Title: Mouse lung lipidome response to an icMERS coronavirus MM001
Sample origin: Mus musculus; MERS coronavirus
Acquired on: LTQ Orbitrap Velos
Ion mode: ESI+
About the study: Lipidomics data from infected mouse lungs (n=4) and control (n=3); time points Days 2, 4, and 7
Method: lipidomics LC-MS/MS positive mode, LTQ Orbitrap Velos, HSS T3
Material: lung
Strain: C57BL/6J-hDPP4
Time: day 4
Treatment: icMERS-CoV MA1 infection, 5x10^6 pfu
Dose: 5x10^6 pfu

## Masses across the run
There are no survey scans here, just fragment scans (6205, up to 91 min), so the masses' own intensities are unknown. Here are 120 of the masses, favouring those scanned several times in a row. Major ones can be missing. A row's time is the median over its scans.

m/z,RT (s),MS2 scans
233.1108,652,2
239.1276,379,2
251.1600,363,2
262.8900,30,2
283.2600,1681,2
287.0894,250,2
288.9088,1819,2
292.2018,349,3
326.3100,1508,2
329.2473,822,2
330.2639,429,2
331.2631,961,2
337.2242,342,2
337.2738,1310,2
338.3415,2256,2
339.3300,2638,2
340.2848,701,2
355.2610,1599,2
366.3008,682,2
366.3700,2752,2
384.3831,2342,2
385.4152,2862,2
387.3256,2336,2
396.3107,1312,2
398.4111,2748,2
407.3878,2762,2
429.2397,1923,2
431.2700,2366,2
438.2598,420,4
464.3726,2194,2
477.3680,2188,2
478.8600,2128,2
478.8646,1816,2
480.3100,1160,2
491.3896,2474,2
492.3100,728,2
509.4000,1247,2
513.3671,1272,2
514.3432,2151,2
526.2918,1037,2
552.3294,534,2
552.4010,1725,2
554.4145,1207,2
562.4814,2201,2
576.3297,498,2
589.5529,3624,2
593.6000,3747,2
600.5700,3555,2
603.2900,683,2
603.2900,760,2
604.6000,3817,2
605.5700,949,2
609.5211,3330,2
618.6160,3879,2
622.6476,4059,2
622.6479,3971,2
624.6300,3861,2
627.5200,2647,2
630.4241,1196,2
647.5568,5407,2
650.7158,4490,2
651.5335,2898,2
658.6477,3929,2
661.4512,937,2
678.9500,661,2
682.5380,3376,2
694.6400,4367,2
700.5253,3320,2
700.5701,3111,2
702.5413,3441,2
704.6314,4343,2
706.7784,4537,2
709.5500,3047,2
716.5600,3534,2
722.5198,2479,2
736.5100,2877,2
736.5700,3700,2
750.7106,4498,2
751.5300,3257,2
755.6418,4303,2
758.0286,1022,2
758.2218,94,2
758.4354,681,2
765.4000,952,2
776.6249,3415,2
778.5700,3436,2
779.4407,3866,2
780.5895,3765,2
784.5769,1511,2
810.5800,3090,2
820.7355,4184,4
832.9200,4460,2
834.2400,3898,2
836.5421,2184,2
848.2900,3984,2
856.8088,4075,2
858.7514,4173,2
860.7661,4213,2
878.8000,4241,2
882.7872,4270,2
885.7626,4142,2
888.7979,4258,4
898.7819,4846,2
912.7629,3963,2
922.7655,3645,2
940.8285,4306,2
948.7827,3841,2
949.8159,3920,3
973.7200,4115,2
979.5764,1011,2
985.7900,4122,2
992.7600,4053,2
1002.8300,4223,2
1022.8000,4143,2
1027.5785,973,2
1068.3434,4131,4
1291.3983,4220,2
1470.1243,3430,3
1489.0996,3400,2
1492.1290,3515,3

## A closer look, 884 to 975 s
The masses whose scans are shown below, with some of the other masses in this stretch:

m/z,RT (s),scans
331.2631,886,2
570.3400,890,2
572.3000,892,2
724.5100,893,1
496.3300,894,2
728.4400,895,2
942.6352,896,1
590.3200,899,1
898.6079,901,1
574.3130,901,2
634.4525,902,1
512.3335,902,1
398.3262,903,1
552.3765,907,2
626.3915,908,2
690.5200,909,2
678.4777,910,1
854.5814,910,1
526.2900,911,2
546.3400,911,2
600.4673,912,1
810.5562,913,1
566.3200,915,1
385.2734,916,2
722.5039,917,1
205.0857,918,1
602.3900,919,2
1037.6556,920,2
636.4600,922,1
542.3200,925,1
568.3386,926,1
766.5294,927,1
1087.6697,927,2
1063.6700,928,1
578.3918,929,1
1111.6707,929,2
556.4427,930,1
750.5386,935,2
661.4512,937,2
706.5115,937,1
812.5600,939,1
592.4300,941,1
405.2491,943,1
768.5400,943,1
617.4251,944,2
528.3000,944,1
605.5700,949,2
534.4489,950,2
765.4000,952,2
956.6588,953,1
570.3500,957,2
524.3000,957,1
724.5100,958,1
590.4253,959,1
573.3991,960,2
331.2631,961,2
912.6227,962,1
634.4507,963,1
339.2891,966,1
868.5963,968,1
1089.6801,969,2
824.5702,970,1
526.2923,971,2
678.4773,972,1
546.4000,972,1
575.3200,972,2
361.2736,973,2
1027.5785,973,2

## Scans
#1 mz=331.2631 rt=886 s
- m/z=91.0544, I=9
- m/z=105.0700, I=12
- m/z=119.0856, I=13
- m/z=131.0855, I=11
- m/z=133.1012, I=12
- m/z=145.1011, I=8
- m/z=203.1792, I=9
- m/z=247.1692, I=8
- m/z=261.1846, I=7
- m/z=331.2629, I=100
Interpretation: The ion is C22H35O2+.
Assigned peaks:
  331.2629 C22H35O2+ precursor
  261.1846 C17H25O2+ (C5H10 lost)
  247.1692 C16H23O2+ (C6H12 lost)
  203.1792 C15H23+
  145.1011 C11H13+
  133.1012 C10H13+
  131.0855 C10H11+
  119.0856 C9H11+
  105.0700 C8H9+
  91.0544 C7H7+

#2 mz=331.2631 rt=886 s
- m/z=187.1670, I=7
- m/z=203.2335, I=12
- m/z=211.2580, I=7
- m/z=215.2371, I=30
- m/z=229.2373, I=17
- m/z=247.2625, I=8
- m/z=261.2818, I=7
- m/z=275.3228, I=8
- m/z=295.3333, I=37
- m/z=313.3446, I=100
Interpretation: The ion is C22H35O2+. A better scan would help confirm this. Some main peaks are unassigned, so the spectrum may be mixed.

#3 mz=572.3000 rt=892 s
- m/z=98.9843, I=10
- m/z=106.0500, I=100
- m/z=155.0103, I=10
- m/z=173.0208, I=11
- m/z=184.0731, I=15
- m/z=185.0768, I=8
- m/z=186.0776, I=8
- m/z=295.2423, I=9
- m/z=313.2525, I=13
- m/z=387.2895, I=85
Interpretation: Likely the lipid LPS 22:5 (C28H46NO9P, [M+H]+).
Assigned peaks:
  387.2895 C25H39O3+
  313.2525 C22H33O+
  295.2423 C22H31+
  184.0731 C5H15NO4P+
  173.0208 C3H10O6P+
  155.0103 C3H8O5P+
  106.0500 C3H8NO3+
  98.9843 H4O4P+

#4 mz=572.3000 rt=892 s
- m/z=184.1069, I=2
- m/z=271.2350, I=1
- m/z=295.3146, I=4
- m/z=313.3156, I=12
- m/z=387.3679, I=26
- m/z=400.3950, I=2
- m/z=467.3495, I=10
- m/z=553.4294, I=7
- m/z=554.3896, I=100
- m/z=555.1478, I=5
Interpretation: The ion is C28H47NO9P+. A better scan would help confirm this. Some main peaks are unassigned, so the spectrum may be mixed.

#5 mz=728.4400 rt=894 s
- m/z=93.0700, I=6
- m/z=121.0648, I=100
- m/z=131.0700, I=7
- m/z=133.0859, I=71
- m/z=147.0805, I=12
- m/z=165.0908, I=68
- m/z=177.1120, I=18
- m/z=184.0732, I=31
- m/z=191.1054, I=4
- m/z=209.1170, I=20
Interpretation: By mass alone: 93.0700 C7H9+. Candidate ion formulas, none certain: C34H66NO15+, score 0.11. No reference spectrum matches.

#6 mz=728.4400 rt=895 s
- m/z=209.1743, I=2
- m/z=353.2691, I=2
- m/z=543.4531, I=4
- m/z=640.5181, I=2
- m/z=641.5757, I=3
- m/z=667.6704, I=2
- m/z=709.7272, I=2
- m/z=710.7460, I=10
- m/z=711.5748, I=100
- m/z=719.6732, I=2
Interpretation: Tentative composition C34H66NO15+. A better scan would help confirm this. Some main peaks are unassigned, so the spectrum may be mixed.

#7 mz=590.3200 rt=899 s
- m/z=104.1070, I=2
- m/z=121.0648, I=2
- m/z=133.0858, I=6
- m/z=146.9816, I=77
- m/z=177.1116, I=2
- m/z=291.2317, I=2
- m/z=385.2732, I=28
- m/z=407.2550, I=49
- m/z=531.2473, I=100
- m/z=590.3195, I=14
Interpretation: Likely the lipid LPC 22:6 (C30H50NO7P, [M+Na]+).
Assigned peaks:
  590.3195 C30H50NNaO7P+ precursor
  531.2473 C27H41NaO7P+ (C3H9N lost)
  146.9816 C2H5NaO4P+

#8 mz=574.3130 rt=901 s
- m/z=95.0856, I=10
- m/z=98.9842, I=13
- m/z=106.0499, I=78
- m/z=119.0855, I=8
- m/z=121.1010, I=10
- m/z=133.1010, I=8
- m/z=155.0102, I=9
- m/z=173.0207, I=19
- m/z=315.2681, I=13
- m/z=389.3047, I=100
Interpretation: A weak lead: LPS 22:4, C28H48NO9P, [M+H]+.
Assigned peaks:
  389.3047 C25H41O3+
  315.2681 C22H35O+
  173.0207 C3H10O6P+
  155.0102 C3H8O5P+
  133.1010 C10H13+
  121.1010 C9H13+
  119.0855 C9H11+
  106.0499 C3H8NO3+
  98.9842 H4O4P+
  95.0856 C7H11+

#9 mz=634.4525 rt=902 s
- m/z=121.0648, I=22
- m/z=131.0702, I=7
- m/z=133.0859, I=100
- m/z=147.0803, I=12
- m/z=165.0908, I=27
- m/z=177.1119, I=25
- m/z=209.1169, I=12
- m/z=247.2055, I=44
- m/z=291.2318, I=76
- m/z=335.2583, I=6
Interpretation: Nonoxynol-9, CCCCCCCCCc1ccc(OCCOCCOCCOCCOCCOCCOCCOCCOCCO)cc1 or a close isomer (C33H60O10, [M+NH4]+). Class: Phenol ethers.
Assigned peaks:
  335.2583 C21H35O3+
  291.2318 C19H31O2+
  247.2055 C17H27O+
  209.1169 C12H17O3+
  177.1119 C8H17O4+
  165.0908 C10H13O2+
  147.0803 C10H11O+
  133.0859 C6H13O3+
  131.0702 C6H11O3+
  121.0648 C8H9O+
Chance of each structure for C33H60O10 [M+NH4]+:
  Nonoxynol-9, CCCCCCCCCc1ccc(OCCOCCOCCOCCOCCOCCOCCOCCOCCO)cc1 0.33
  CCC(C)CC(C)(CC)c1ccc(OCCOCCOCCOCCOCCOCCOCCOCCOCCO)cc1 0.06
  CCC(C)CCC(CC)c1ccc(OCCOCCOCCOCCOCCOCCOCCOCCOCCO)cc1 0.05
  CCCCCCC(C)(C)c1ccc(OCCOCCOCCOCCOCCOCCOCCOCCOCCO)cc1 0.04
  none of these 0.52

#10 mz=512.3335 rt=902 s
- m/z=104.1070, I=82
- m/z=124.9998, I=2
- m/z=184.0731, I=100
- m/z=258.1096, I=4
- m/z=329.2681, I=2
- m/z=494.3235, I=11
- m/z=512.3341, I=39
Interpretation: A weak lead: LPC 16:0;O, C24H50NO8P, [M+H]+.
Assigned peaks:
  512.3341 C24H51NO8P+ precursor
  494.3235 C24H49NO7P+ (H2O lost)
  258.1096 C8H21NO6P+
  184.0731 C5H15NO4P+
  104.1070 C5H14NO+

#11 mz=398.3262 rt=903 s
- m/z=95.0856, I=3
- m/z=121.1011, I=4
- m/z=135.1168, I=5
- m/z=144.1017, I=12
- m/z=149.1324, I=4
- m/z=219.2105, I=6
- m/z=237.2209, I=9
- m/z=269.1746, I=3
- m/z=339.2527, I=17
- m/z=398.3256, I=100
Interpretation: The ion is C23H44NO4+.
Assigned peaks:
  398.3256 C23H44NO4+ precursor
  339.2527 C20H35O4+ (C3H9N lost)
  269.1746 C15H25O4+
  237.2209 C16H29O+
  219.2105 C16H27+
  149.1324 C11H17+
  144.1017 C7H14NO2+
  135.1168 C10H15+
  121.1011 C9H13+
  95.0856 C7H11+

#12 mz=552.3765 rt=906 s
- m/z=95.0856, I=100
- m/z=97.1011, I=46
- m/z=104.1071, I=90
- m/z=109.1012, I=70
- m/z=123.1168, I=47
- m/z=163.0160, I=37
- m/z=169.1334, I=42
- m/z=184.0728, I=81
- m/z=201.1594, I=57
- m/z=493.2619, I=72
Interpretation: By mass alone: 123.1168 C9H15+, 109.1012 C8H13+, 104.1071 C5H14NO+, 97.1011 C7H13+, 95.0856 C7H11+. Possible markers: 104.1071 (choline). No confident formula. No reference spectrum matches.

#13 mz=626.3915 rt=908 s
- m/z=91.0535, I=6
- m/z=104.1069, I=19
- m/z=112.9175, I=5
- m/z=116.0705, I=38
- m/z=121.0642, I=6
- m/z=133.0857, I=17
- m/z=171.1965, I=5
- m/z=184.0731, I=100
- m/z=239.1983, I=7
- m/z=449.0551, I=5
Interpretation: By mass alone: 116.0705 C5H10NO2+, 104.1069 C5H14NO+. Possible markers: 104.1069 (choline). No confident formula. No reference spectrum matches.

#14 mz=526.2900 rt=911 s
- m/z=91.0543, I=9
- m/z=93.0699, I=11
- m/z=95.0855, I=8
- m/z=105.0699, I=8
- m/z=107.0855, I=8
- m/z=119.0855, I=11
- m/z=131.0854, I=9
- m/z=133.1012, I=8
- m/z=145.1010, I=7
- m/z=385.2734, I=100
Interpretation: lysophosphatidylethanolamine; LPE 22:6; C27H44NO7P; [M+H]+.
Assigned peaks:
  385.2734 C25H37O3+
  145.1010 C11H13+
  133.1012 C10H13+
  131.0854 C10H11+
  119.0855 C9H11+
  107.0855 C8H11+
  105.0699 C8H9+
  95.0855 C7H11+
  93.0699 C7H9+
  91.0543 C7H7+

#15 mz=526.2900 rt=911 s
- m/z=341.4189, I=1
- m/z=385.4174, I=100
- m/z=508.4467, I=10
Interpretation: Tentative composition C30H36N7O2+. Some main peaks are unassigned, so the spectrum may be mixed.

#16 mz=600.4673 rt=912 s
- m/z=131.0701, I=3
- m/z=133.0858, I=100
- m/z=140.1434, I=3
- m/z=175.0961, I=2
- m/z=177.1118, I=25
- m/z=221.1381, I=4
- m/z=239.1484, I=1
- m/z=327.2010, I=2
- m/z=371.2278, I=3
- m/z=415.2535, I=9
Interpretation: Polidocanol, CCCCCCCCCCCCOCCOCCOCCOCCOCCOCCOCCOCCOCCO or a close isomer (C30H62O10, [M+NH4]+).
Assigned peaks:
  415.2535 C18H39O10+
  177.1118 C8H17O4+
  133.0858 C6H13O3+
Chance of each structure for C30H62O10 [M+NH4]+:
  Polidocanol, CCCCCCCCCCCCOCCOCCOCCOCCOCCOCCOCCOCCOCCO 0.44
  none of these 0.56

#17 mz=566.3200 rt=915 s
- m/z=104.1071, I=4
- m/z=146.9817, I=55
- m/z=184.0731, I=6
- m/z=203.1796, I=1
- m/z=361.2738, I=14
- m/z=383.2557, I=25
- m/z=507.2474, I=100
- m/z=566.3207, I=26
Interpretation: C28H50NNaO7P+; most likely C28H50NO7P as [M+Na]+. No structure assigned.
Assigned peaks:
  566.3207 C28H50NNaO7P+ precursor
  507.2474 C25H41NaO7P+ (C3H9N lost)
  146.9817 C2H5NaO4P+
  104.1071 C5H14NO+

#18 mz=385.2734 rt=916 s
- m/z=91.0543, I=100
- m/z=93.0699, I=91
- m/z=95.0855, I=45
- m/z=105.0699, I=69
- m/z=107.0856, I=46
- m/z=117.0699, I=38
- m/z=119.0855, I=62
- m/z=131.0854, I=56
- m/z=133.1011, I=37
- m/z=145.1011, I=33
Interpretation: The ion is C25H37O3+.
Assigned peaks:
  145.1011 C11H13+
  133.1011 C10H13+
  131.0854 C10H11+
  119.0855 C9H11+
  117.0699 C9H9+
  107.0856 C8H11+
  105.0699 C8H9+
  95.0855 C7H11+
  93.0699 C7H9+
  91.0543 C7H7+

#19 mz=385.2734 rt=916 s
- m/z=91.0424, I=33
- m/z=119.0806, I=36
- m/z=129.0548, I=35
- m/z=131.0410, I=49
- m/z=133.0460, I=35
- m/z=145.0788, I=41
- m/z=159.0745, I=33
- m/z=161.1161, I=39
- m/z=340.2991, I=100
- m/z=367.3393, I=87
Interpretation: The ion is C25H37O3+. A better scan would help confirm this. Some main peaks are unassigned, so the spectrum may be mixed.

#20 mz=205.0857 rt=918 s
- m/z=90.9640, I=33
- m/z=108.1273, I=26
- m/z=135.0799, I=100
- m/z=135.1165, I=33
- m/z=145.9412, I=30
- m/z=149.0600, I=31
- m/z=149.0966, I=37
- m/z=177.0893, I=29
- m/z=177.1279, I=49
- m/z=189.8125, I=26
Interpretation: Tentative composition C12H13O3+.

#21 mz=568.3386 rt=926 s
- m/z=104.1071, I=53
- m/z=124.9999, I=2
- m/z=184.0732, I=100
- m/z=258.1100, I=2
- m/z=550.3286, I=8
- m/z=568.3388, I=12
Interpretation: Level 3: LPC 22:6 | C30H50NO7P | [M+H]+. The chain is known only by its carbons and double bonds.
Assigned peaks:
  568.3388 C30H51NO7P+ precursor
  550.3286 C30H49NO6P+ (H2O lost)
  184.0732 C5H15NO4P+
  104.1071 C5H14NO+

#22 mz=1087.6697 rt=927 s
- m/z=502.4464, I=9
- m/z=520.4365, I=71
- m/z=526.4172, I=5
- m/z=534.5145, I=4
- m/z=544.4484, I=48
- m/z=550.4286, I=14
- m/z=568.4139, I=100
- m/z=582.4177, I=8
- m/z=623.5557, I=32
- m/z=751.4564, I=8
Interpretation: Tentative composition C56H101N2O14P2+. A better scan would help confirm this. Some main peaks are unassigned, so the spectrum may be mixed.

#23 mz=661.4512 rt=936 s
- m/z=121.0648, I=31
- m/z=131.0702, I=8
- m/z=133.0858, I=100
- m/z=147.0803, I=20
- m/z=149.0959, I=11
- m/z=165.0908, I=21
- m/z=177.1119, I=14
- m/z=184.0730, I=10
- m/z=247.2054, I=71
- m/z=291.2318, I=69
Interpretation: [M+H]+ of C35H64O11; a weak lead is CCCCCCCCCc1ccc(OCCOCCOCCOCCOCCOCCOCCOCCOCCOCCO)cc1 or something close to it.
Assigned peaks:
  291.2318 C19H31O2+
  247.2054 C17H27O+
  177.1119 C8H17O4+
  165.0908 C10H13O2+
  149.0959 C10H13O+
  147.0803 C10H11O+
  133.0858 C6H13O3+
  131.0702 C6H11O3+
  121.0648 C8H9O+
Chance of each structure for C35H64O11 [M+H]+:
  CCCCCCCCCc1ccc(OCCOCCOCCOCCOCCOCCOCCOCCOCCOCCO)cc1 0.41
  CCCCCCCCCc1ccccc1OCCOCCOCCOCCOCCOCCOCCOCCOCCOCCO 0.04
  none of these 0.55

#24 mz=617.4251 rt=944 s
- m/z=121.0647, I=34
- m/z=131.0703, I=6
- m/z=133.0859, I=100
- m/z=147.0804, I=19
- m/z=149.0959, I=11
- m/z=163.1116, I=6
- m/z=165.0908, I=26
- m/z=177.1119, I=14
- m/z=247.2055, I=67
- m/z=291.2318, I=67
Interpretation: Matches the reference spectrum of Nonoxynol-9. Formula C33H60O10, ion [M+H]+, structure CCCCCCCCCc1ccc(OCCOCCOCCOCCOCCOCCOCCOCCOCCO)cc1.
Assigned peaks:
  291.2318 C19H31O2+ (piece *CCOCCOc1ccc(CCCCCCCCC)cc1)
  247.2055 C17H27O+ (piece *CCOc1ccc(CCCCCCCCC)cc1)
  177.1119 C8H17O4+ (piece *CCOCCOCCOCCO)
  165.0908 C10H13O2+
  149.0959 C10H13O+
  147.0804 C10H11O+
  133.0859 C6H13O3+ (piece *CCOCCOCCO)
  121.0647 C8H9O+

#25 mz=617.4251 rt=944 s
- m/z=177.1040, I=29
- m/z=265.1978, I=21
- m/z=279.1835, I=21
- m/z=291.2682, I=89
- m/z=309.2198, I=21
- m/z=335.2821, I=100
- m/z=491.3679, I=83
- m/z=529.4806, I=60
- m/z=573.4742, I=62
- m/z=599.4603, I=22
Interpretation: The ion is C33H61O10+. A better scan would help confirm this. Some main peaks are unassigned, so the spectrum may be mixed.

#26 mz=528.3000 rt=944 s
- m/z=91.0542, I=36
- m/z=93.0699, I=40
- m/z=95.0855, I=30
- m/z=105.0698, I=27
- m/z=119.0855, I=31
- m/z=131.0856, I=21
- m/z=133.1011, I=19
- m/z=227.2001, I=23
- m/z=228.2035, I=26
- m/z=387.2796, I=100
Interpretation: Precursor loses C2H8NO4P to 387.2796. By mass alone: 133.1011 C10H13+, 131.0856 C10H11+, 119.0855 C9H11+, 105.0698 C8H9+, 95.0855 C7H11+, 93.0699 C7H9+, 91.0542 C7H7+. Possible markers: 91.0542 (benzyl or tropylium). No confident formula. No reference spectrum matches.

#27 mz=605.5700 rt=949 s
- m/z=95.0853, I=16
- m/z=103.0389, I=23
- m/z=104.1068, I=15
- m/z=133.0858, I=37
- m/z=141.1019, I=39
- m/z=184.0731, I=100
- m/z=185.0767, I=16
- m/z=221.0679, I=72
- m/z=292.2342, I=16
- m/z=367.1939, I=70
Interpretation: By mass alone: 104.1068 C5H14NO+, 103.0389 C4H7O3+, 95.0853 C7H11+. Possible markers: 104.1068 (choline). No confident formula. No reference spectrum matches.

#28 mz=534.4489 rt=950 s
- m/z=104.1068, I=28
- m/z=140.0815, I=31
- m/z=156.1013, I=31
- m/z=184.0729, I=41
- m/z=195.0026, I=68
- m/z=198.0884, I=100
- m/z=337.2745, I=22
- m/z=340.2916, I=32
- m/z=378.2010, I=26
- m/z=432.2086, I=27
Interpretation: By mass alone: 104.1068 C5H14NO+. Possible markers: 104.1068 (choline). No confident formula. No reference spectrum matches.

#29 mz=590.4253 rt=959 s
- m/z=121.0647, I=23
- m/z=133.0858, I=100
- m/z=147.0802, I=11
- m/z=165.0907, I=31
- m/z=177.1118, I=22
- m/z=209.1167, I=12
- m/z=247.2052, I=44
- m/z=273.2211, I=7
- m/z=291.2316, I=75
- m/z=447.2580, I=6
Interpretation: [M+NH4]+ of C31H56O9; a weak lead is CCCCCCCCCc1ccc(OCCOCCOCCOCCOCCOCCOCCOCCO)cc1 or something close to it.
Assigned peaks:
  447.2580 C22H39O9+
  291.2316 C19H31O2+
  273.2211 C19H29O+
  247.2052 C17H27O+
  209.1167 C12H17O3+
  165.0907 C10H13O2+
  147.0802 C10H11O+
  121.0647 C8H9O+
Chance of each structure for C31H56O9 [M+NH4]+:
  CCCCCCCCCc1ccc(OCCOCCOCCOCCOCCOCCOCCOCCO)cc1 0.23
  CCCCCCC(C)(C)c1ccc(OCCOCCOCCOCCOCCOCCOCCOCCO)cc1 0.08
  CCCCC(CCCC)c1ccc(OCCOCCOCCOCCOCCOCCOCCOCCO)cc1 0.04
  CCC(C)CCC(CC)c1ccc(OCCOCCOCCOCCOCCOCCOCCOCCO)cc1 0.04
  none of these 0.61

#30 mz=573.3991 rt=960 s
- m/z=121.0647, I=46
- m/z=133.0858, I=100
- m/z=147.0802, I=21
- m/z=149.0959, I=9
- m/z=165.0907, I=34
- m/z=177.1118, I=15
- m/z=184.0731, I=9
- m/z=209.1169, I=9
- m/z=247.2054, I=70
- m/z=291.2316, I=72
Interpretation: Comes out with scan 29, and together they fit one molecule, C31H56O9, as [M+NH4]+ there and [M+H]+ here. Tentatively CCCCCCCCCc1ccc(OCCOCCOCCOCCOCCOCCOCCOCCO)cc1 (C31H56O9, [M+H]+). Class: Phenol ethers.
Assigned peaks:
  291.2316 C19H31O2+
  247.2054 C17H27O+
  209.1169 C12H17O3+
  165.0907 C10H13O2+
  149.0959 C10H13O+
  147.0802 C10H11O+
  121.0647 C8H9O+
Chance of each structure for C31H56O9 [M+H]+:
  CCCCCCCCCc1ccc(OCCOCCOCCOCCOCCOCCOCCOCCO)cc1 0.54
  CCCCCCC(C)(C)c1ccc(OCCOCCOCCOCCOCCOCCOCCOCCO)cc1 0.03
  CCC(C)CCC(CC)c1ccc(OCCOCCOCCOCCOCCOCCOCCOCCO)cc1 0.03
  none of these 0.40

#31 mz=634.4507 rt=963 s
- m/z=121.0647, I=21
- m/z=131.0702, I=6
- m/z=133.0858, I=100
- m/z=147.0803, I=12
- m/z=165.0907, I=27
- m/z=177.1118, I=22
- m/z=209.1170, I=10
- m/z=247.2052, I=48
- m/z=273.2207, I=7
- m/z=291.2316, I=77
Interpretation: Nonoxynol-9, CCCCCCCCCc1ccc(OCCOCCOCCOCCOCCOCCOCCOCCOCCO)cc1 or a close isomer (C33H60O10, [M+NH4]+). Class: Phenol ethers.
Assigned peaks:
  291.2316 C19H31O2+
  273.2207 C19H29O+
  247.2052 C17H27O+
  209.1170 C12H17O3+
  177.1118 C8H17O4+
  165.0907 C10H13O2+
  147.0803 C10H11O+
  133.0858 C6H13O3+
  131.0702 C6H11O3+
  121.0647 C8H9O+
Chance of each structure for C33H60O10 [M+NH4]+:
  Nonoxynol-9, CCCCCCCCCc1ccc(OCCOCCOCCOCCOCCOCCOCCOCCOCCO)cc1 0.26
  CCC(C)CCC(CC)c1ccc(OCCOCCOCCOCCOCCOCCOCCOCCOCCO)cc1 0.07
  CCC(C)CC(C)(CC)c1ccc(OCCOCCOCCOCCOCCOCCOCCOCCOCCO)cc1 0.06
  CCCCCCC(C)(C)c1ccc(OCCOCCOCCOCCOCCOCCOCCOCCOCCO)cc1 0.05
  none of these 0.56

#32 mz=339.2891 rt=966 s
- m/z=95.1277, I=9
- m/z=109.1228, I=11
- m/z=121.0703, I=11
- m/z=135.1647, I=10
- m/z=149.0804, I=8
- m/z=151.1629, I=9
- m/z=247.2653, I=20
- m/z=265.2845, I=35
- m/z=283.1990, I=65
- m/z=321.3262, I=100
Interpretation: Tentative composition C21H39O3+. A better scan would help confirm this. Some main peaks are unassigned, so the spectrum may be mixed.

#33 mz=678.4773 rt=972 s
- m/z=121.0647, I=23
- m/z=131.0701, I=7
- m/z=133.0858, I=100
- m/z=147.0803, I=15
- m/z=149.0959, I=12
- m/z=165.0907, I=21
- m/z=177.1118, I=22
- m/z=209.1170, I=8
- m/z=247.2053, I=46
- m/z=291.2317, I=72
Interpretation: [M+NH4]+ of C35H64O11; a weak lead is CCCCCCCCCc1ccc(OCCOCCOCCOCCOCCOCCOCCOCCOCCOCCO)cc1 or something close to it.
Assigned peaks:
  291.2317 C19H31O2+
  247.2053 C17H27O+
  209.1170 C12H17O3+
  177.1118 C8H17O4+
  165.0907 C10H13O2+
  149.0959 C10H13O+
  147.0803 C10H11O+
  133.0858 C6H13O3+
  131.0701 C6H11O3+
  121.0647 C8H9O+
Chance of each structure for C35H64O11 [M+NH4]+:
  CCCCCCCCCc1ccc(OCCOCCOCCOCCOCCOCCOCCOCCOCCOCCO)cc1 0.18
  CC(C)CC(C)CC(C)c1ccc(OCCOCCOCCOCCOCCOCCOCCOCCOCCOCCO)cc1 0.06
  CCC(C)CCC(CC)c1ccc(OCCOCCOCCOCCOCCOCCOCCOCCOCCOCCO)cc1 0.06
  CCCCCCC(C)(C)c1ccc(OCCOCCOCCOCCOCCOCCOCCOCCOCCOCCO)cc1 0.04
  CC(C)CCCCCCc1ccc(OCCOCCOCCOCCOCCOCCOCCOCCOCCOCCO)cc1 0.03
  none of these 0.63

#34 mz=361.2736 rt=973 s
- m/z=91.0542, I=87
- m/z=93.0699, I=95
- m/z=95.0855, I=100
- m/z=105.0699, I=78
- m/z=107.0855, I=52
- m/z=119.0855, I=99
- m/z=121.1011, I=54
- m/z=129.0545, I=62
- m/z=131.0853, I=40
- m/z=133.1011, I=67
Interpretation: The ion is C23H37O3+.
Assigned peaks:
  133.1011 C10H13+
  131.0853 C10H11+
  129.0545 C6H9O3+
  121.1011 C9H13+
  119.0855 C9H11+
  107.0855 C8H11+
  105.0699 C8H9+
  95.0855 C7H11+
  93.0699 C7H9+
  91.0542 C7H7+

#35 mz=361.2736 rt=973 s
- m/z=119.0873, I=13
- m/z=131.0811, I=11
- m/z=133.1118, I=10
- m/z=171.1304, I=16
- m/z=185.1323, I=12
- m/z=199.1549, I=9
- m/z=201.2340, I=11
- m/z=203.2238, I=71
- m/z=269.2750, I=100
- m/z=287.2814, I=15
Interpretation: The ion is C23H37O3+. A better scan would help confirm this. Some main peaks are unassigned, so the spectrum may be mixed.

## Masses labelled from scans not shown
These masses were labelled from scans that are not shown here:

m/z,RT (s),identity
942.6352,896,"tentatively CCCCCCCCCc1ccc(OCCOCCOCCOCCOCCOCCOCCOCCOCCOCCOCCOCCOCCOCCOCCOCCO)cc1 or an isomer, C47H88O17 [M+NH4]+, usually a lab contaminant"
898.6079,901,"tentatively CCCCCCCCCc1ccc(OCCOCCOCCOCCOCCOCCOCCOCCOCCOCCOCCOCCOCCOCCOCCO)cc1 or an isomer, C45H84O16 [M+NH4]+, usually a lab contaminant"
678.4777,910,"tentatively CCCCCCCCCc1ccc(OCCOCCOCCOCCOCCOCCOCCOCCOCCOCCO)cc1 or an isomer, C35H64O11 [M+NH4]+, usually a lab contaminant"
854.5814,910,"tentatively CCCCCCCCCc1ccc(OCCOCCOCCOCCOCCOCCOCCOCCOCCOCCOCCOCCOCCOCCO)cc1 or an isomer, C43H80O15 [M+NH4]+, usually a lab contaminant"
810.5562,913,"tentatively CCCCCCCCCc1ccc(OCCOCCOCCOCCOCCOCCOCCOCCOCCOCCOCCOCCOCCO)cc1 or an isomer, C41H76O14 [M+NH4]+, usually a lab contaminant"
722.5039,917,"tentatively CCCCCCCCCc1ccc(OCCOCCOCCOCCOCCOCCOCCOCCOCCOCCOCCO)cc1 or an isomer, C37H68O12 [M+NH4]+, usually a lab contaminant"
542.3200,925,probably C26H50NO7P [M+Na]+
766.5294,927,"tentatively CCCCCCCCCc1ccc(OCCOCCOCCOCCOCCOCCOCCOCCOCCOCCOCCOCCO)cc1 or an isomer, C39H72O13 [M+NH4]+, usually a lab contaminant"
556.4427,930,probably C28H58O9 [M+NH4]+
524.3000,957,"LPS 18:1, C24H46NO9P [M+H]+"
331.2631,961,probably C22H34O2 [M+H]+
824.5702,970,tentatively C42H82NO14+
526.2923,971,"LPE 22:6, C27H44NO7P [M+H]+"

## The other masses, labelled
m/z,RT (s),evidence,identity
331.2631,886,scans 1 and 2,C22H35O2+
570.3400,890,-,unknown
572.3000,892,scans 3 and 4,"likely LPS 22:5, C28H46NO9P [M+H]+"
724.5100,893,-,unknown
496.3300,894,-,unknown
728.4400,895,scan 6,tentatively C34H66NO15+ (the spectrum may be mixed)
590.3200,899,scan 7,"likely LPC 22:6, C30H50NO7P [M+Na]+"
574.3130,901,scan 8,"tentatively LPS 22:4, C28H48NO9P [M+H]+"
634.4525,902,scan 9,"Nonoxynol-9 or an isomer, C33H60O10 [M+NH4]+, usually a lab contaminant"
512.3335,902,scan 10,"tentatively LPC 16:0;O, C24H50NO8P [M+H]+"
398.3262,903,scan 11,C23H44NO4+
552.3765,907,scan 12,unknown
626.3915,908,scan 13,unknown
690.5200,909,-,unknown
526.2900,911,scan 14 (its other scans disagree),"LPE 22:6, C27H44NO7P [M+H]+"
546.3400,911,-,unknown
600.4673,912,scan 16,"Polidocanol or an isomer, C30H62O10 [M+NH4]+, usually a lab contaminant"
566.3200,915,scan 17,probably C28H50NO7P [M+Na]+
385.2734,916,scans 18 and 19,C25H37O3+
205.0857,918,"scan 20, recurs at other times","tentatively C12H13O3+ (perhaps background, or a peak's tail)"
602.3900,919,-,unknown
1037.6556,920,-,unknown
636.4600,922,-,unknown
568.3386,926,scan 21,"LPC 22:6, C30H50NO7P [M+H]+"
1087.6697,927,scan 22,tentatively C56H101N2O14P2+ (the spectrum may be mixed)
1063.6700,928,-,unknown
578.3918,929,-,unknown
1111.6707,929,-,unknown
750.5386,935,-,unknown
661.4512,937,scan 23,"tentatively CCCCCCCCCc1ccc(OCCOCCOCCOCCOCCOCCOCCOCCOCCOCCO)cc1 or an isomer, C35H64O11 [M+H]+, usually a lab contaminant"
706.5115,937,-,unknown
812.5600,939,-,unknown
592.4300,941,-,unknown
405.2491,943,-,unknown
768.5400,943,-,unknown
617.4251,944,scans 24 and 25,"putatively Nonoxynol-9, C33H60O10 [M+H]+, usually a lab contaminant"
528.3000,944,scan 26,unknown
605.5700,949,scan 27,unknown
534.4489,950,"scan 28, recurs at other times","unknown (perhaps background, or a peak's tail)"
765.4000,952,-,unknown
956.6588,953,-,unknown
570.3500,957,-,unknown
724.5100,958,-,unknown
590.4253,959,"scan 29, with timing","probably [M+NH4]+ of the molecule that gives 573.3991 (tentatively CCCCCCCCCc1ccc(OCCOCCOCCOCCOCCOCCOCCOCCO)cc1), usually a lab contaminant"
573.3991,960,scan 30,"tentatively CCCCCCCCCc1ccc(OCCOCCOCCOCCOCCOCCOCCOCCO)cc1, C31H56O9 [M+H]+, usually a lab contaminant"
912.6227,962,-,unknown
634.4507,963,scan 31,"Nonoxynol-9 or an isomer, C33H60O10 [M+NH4]+, usually a lab contaminant"
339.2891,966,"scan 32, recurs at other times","tentatively C21H39O3+ (the spectrum may be mixed) (perhaps background, or a peak's tail)"
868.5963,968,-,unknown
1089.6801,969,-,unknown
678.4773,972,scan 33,"tentatively CCCCCCCCCc1ccc(OCCOCCOCCOCCOCCOCCOCCOCCOCCOCCO)cc1 or an isomer, C35H64O11 [M+NH4]+, usually a lab contaminant"
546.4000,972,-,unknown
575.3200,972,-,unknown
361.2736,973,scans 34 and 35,C23H37O3+
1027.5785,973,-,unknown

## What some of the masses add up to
- At 960 s, 2 masses probably come from one molecule, tentatively CCCCCCCCCc1ccc(OCCOCCOCCOCCOCCOCCOCCOCCO)cc1 (C31H56O9), usually a lab contaminant: 573.3991 [M+H]+ and 590.4253 [M+NH4]+.